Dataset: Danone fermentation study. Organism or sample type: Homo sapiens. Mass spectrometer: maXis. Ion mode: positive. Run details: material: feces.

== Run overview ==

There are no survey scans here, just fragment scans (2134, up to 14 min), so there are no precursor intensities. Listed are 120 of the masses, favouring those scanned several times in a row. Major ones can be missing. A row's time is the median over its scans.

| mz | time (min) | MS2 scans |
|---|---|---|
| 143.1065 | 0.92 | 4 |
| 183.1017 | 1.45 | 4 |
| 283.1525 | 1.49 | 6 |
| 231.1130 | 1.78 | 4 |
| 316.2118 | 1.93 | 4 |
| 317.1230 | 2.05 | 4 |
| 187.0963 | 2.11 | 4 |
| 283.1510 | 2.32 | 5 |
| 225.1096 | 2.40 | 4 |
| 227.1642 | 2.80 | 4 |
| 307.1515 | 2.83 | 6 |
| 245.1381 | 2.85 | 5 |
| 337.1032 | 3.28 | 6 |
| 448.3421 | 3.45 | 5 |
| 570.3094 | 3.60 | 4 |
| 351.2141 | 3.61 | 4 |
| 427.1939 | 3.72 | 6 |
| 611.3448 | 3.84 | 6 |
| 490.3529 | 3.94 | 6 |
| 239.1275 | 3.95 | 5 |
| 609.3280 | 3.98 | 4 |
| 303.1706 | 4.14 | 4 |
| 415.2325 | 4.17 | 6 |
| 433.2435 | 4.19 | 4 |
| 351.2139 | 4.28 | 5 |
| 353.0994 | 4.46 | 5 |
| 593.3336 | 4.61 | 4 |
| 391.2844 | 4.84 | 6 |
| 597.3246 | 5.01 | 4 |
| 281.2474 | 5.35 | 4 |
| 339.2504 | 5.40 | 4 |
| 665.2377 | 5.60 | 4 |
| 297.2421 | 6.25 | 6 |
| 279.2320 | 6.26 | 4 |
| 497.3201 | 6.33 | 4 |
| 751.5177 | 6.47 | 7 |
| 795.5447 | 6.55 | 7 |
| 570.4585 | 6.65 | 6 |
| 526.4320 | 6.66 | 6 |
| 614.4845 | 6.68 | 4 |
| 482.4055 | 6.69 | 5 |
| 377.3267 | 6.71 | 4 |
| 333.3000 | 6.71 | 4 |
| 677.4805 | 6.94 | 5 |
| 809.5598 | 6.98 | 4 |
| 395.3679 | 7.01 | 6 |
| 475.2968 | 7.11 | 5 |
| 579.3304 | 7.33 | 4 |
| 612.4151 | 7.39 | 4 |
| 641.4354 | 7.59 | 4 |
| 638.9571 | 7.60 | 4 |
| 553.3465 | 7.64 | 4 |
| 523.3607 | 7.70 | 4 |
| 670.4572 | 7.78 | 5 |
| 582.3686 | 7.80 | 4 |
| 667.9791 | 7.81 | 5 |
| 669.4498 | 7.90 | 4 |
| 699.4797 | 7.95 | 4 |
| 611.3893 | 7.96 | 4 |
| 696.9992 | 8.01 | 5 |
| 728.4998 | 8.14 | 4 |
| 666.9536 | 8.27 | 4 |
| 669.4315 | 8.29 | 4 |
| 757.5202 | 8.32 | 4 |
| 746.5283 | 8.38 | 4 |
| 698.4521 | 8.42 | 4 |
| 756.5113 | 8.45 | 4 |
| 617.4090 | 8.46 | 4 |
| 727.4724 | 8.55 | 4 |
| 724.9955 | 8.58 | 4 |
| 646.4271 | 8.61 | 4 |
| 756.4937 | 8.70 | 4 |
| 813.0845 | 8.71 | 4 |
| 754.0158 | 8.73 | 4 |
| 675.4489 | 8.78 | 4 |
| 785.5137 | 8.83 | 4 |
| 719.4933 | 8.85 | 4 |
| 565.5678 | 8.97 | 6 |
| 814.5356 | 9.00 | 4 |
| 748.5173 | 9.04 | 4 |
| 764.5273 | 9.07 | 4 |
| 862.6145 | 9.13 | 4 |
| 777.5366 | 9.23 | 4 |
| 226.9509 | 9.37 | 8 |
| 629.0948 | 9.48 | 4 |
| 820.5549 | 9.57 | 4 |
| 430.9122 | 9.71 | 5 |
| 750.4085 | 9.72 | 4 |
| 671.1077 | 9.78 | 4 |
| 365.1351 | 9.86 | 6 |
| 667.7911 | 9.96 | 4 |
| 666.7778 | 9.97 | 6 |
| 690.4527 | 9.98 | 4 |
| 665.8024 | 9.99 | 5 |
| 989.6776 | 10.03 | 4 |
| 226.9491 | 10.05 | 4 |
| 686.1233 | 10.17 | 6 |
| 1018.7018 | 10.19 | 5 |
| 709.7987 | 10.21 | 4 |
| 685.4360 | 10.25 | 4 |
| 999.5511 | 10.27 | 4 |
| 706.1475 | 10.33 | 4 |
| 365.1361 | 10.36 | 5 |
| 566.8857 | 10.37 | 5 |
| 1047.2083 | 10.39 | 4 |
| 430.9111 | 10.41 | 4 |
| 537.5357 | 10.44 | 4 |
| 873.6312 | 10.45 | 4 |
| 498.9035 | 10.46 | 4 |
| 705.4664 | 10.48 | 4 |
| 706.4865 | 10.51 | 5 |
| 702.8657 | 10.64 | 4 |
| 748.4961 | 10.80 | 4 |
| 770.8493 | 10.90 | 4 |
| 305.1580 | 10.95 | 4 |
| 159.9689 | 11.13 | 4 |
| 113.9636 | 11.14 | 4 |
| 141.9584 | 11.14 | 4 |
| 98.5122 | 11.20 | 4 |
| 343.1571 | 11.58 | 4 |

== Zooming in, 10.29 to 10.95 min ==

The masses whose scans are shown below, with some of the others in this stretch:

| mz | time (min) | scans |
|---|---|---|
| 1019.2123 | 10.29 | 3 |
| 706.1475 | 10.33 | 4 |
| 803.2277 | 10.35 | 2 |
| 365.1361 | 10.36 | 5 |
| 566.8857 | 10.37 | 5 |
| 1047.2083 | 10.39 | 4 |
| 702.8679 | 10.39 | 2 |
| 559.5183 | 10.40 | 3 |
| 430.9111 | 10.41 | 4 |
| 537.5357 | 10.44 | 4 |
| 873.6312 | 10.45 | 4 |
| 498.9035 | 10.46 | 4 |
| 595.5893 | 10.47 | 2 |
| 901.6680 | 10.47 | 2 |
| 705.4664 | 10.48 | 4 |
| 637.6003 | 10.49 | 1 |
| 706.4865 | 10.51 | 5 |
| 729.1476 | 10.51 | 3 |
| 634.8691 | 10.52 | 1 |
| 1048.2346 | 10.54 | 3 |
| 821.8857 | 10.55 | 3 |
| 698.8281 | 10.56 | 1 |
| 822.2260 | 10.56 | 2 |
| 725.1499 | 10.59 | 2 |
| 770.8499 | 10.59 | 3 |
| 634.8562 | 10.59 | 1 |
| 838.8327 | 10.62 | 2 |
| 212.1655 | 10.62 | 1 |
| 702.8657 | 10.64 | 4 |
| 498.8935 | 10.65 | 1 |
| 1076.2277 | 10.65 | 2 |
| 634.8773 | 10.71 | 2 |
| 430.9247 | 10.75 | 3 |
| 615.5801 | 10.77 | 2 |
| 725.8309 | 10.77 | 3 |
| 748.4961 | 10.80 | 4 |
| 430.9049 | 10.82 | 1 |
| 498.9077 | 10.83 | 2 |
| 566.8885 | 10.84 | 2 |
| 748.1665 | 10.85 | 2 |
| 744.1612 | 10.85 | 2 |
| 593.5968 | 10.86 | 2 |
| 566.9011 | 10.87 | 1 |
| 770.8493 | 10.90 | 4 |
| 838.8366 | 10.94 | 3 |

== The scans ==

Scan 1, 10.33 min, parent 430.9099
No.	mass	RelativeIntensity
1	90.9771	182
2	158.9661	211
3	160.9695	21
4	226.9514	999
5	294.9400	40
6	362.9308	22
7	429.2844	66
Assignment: Likely salt cluster ion.

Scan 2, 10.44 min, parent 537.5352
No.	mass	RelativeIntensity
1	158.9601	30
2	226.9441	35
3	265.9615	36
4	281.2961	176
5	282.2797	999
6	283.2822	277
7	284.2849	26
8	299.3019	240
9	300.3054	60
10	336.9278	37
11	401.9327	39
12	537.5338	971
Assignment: Tentatively N-[2-(hexadecanoylamino)ethyl]hexadecanamide, CCCCCCCCCCCCCCCC(=O)NCCNC(=O)CCCCCCCCCCCCCCC or a related isomer (C34H68N2O2, [M+H]+). A better scan would help confirm this.
Annotated peaks: 537.5338 C34H69N2O2+ precursor; 282.2797 C18H36NO+; 281.2961 C18H37N2+

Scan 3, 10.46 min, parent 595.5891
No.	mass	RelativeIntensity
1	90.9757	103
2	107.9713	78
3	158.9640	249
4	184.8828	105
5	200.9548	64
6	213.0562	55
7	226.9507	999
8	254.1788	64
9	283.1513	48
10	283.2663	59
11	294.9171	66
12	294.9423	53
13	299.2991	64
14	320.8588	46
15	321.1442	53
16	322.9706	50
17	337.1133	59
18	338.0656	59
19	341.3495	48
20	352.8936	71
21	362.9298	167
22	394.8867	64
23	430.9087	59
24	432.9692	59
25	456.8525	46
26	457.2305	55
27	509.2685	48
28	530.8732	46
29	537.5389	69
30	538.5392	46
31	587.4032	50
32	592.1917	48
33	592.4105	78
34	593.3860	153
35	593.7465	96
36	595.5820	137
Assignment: Likely inorganic or metal-containing ion.

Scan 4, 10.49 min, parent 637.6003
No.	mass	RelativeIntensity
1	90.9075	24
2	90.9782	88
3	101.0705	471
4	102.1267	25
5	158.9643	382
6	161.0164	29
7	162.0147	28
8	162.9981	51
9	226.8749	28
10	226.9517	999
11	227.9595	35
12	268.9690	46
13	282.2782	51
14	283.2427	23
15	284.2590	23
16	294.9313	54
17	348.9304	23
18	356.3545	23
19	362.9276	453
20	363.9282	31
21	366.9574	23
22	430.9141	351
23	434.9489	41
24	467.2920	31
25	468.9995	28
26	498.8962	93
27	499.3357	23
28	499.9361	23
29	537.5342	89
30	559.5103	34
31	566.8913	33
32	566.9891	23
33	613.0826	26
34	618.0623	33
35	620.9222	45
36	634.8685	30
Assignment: Likely inorganic or metal-containing ion.

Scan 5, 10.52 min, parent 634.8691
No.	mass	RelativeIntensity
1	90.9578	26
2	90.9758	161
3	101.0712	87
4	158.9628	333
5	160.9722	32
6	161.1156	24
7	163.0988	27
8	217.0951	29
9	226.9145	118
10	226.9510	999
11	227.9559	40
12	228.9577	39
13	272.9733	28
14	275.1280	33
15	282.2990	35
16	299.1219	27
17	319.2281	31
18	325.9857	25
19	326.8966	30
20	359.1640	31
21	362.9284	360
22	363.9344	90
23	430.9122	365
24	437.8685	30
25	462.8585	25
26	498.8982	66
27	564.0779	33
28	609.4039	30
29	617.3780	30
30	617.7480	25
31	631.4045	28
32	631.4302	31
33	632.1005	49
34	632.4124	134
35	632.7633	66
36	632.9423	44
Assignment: Likely inorganic or metal-containing ion.

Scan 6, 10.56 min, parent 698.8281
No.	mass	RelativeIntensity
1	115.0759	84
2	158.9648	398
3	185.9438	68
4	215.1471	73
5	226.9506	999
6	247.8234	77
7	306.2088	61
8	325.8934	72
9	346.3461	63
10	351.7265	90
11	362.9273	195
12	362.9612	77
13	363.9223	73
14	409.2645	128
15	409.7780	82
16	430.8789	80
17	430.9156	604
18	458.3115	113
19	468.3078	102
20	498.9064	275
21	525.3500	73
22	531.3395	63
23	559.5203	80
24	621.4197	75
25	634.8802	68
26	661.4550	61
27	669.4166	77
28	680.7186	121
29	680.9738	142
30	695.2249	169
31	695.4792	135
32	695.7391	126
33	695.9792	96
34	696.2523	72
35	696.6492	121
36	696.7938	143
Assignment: Likely inorganic or metal-containing ion.

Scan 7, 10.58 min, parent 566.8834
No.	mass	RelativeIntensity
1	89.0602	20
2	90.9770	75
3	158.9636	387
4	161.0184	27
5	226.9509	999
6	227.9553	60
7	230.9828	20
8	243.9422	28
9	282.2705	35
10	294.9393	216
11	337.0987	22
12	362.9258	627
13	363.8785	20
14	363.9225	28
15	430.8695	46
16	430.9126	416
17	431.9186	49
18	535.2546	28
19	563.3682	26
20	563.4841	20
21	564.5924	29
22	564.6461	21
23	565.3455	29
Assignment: Likely inorganic or metal-containing ion.

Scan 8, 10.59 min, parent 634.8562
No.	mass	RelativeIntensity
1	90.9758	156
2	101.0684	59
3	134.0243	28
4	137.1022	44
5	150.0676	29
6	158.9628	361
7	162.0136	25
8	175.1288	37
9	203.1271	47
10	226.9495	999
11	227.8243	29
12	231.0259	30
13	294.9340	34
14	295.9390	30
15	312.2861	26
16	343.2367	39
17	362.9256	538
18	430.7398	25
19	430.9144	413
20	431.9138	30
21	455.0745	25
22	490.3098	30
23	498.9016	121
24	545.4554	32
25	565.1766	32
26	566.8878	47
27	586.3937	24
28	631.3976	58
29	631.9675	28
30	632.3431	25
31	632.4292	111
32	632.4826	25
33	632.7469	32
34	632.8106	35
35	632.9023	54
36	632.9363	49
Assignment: Likely inorganic or metal-containing ion.

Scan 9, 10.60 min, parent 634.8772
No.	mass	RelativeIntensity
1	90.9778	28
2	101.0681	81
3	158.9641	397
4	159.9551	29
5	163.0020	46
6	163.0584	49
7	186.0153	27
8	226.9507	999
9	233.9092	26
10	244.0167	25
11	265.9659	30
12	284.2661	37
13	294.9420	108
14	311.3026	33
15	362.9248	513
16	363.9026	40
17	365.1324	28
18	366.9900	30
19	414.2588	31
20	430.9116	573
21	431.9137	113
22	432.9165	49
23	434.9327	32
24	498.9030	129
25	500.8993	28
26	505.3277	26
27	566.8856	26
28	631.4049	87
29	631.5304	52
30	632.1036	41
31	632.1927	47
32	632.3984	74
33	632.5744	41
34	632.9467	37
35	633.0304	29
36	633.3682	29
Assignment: Likely salt cluster ion.

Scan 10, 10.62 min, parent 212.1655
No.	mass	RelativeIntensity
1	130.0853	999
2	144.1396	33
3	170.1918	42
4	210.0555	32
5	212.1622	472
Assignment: Tentative composition C12H22NO2+. A better scan would help confirm this.
Chance of each structure for C12H21NO2 [M+H]+: cyclohexyl piperidine-2-carboxylate, O=C(OC1CCCCC1)C1CCCCN1 (0.10); 1-cyclohexylpiperidine-2-carboxylic acid, O=C(O)C1CCCCN1C1CCCCC1 (0.04); other (0.86)
Annotated peaks: 212.1622 C12H22NO2+ precursor; 130.0853 C6H12NO2+ loss of C6H10

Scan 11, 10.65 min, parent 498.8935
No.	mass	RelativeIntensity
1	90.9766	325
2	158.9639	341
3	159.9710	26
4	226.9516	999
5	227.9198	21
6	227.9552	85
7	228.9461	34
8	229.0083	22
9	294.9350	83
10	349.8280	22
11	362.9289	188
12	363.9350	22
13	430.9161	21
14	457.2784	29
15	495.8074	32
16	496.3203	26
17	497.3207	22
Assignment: Likely inorganic or metal-containing ion.

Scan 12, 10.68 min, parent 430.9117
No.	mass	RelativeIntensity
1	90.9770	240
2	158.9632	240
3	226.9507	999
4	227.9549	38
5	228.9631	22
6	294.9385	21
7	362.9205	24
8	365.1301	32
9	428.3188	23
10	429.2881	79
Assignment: Likely salt cluster ion.

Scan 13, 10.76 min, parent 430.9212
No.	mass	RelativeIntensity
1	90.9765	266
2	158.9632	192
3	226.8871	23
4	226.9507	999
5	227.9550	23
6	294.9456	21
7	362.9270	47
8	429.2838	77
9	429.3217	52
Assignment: Likely inorganic or metal-containing ion.

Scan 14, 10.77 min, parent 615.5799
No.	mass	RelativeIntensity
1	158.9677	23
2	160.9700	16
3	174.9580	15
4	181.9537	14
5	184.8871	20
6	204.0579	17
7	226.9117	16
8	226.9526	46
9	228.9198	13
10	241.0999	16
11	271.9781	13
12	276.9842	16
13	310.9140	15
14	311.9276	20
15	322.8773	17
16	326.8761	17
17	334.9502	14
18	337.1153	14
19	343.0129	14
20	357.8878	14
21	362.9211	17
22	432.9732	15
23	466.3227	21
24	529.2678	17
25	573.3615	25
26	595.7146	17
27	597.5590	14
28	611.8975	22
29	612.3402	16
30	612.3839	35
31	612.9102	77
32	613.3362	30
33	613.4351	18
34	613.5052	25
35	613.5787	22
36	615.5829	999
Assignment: Tentative composition C38H76N2NaO2+. Another ion of the same compound would help confirm this.

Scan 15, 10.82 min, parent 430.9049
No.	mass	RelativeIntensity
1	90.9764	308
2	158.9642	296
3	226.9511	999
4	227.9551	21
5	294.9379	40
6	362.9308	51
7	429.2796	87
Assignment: Likely inorganic or metal-containing ion.

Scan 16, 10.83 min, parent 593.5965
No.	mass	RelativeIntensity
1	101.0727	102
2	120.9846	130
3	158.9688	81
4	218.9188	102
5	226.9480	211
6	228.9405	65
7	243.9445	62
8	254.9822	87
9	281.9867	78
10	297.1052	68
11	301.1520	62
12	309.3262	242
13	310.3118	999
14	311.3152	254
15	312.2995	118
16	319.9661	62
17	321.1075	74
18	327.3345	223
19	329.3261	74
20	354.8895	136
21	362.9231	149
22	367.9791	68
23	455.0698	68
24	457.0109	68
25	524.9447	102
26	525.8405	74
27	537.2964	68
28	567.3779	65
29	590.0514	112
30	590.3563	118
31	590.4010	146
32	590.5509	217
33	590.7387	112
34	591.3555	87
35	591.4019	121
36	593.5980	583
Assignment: C38H77N2O2+; most likely C38H76N2O2 as [M+H]+. No structure assigned.

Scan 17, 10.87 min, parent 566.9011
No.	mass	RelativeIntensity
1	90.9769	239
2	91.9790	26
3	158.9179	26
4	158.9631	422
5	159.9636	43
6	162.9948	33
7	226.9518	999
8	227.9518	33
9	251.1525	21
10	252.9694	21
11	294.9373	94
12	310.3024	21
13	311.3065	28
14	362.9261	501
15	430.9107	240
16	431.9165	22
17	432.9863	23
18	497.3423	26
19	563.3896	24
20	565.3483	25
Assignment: Likely inorganic or metal-containing ion.

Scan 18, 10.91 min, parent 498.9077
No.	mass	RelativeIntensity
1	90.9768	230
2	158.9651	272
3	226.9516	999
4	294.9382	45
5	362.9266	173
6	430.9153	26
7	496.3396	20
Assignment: Likely inorganic or metal-containing ion.

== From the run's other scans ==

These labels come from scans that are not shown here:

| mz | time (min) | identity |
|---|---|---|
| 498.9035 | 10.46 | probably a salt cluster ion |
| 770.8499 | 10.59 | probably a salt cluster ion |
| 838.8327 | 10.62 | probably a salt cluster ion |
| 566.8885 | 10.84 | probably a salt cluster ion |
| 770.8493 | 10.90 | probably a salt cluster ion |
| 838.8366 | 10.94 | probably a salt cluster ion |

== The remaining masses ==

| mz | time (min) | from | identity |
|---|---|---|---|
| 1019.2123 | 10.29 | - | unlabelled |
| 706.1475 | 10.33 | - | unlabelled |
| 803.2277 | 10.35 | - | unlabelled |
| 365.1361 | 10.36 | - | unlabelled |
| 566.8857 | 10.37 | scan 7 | probably an inorganic or metal-containing ion |
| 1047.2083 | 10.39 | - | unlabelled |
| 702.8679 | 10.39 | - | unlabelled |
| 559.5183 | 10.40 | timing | probably [M+Na]+ of the molecule that gives 537.5357 (tentatively N-[2-(hexadecanoylamino)ethyl]hexadecanamide or an isomer), usually a lab contaminant |
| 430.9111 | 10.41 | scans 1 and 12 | probably a salt cluster ion |
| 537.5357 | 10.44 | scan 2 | tentatively N-[2-(hexadecanoylamino)ethyl]hexadecanamide or an isomer, C34H68N2O2 [M+H]+, usually a lab contaminant |
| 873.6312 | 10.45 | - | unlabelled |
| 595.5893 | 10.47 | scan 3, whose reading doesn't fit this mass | unlabelled |
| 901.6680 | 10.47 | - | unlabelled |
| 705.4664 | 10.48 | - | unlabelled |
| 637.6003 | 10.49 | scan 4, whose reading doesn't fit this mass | unlabelled |
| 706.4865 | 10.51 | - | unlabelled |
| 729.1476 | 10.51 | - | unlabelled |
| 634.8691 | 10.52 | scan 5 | probably an inorganic or metal-containing ion |
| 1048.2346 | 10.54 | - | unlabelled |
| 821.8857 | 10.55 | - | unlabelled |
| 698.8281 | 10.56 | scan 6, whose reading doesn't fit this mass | unlabelled |
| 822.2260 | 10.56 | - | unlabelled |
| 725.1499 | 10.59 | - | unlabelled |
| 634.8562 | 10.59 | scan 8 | probably an inorganic or metal-containing ion |
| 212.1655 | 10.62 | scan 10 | tentatively C12H22NO2+ |
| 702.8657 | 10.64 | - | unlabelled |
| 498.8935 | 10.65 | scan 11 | probably an inorganic or metal-containing ion |
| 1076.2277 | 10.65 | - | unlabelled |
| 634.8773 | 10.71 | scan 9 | probably a salt cluster ion |
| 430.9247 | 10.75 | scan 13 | probably an inorganic or metal-containing ion |
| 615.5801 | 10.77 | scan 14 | tentatively C38H76N2NaO2+ |
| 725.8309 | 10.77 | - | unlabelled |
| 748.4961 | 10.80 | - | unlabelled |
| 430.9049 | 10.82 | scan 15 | probably an inorganic or metal-containing ion |
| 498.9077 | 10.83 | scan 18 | probably an inorganic or metal-containing ion |
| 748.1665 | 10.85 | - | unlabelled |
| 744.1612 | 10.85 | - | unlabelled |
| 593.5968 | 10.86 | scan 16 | probably C38H76N2O2 [M+H]+ |
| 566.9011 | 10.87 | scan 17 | probably an inorganic or metal-containing ion |

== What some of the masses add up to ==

- At 10.44 min, 2 masses probably come from one molecule, tentatively N-[2-(hexadecanoylamino)ethyl]hexadecanamide or an isomer (C34H68N2O2), usually a lab contaminant: 537.5357 [M+H]+ and 559.5183 [M+Na]+.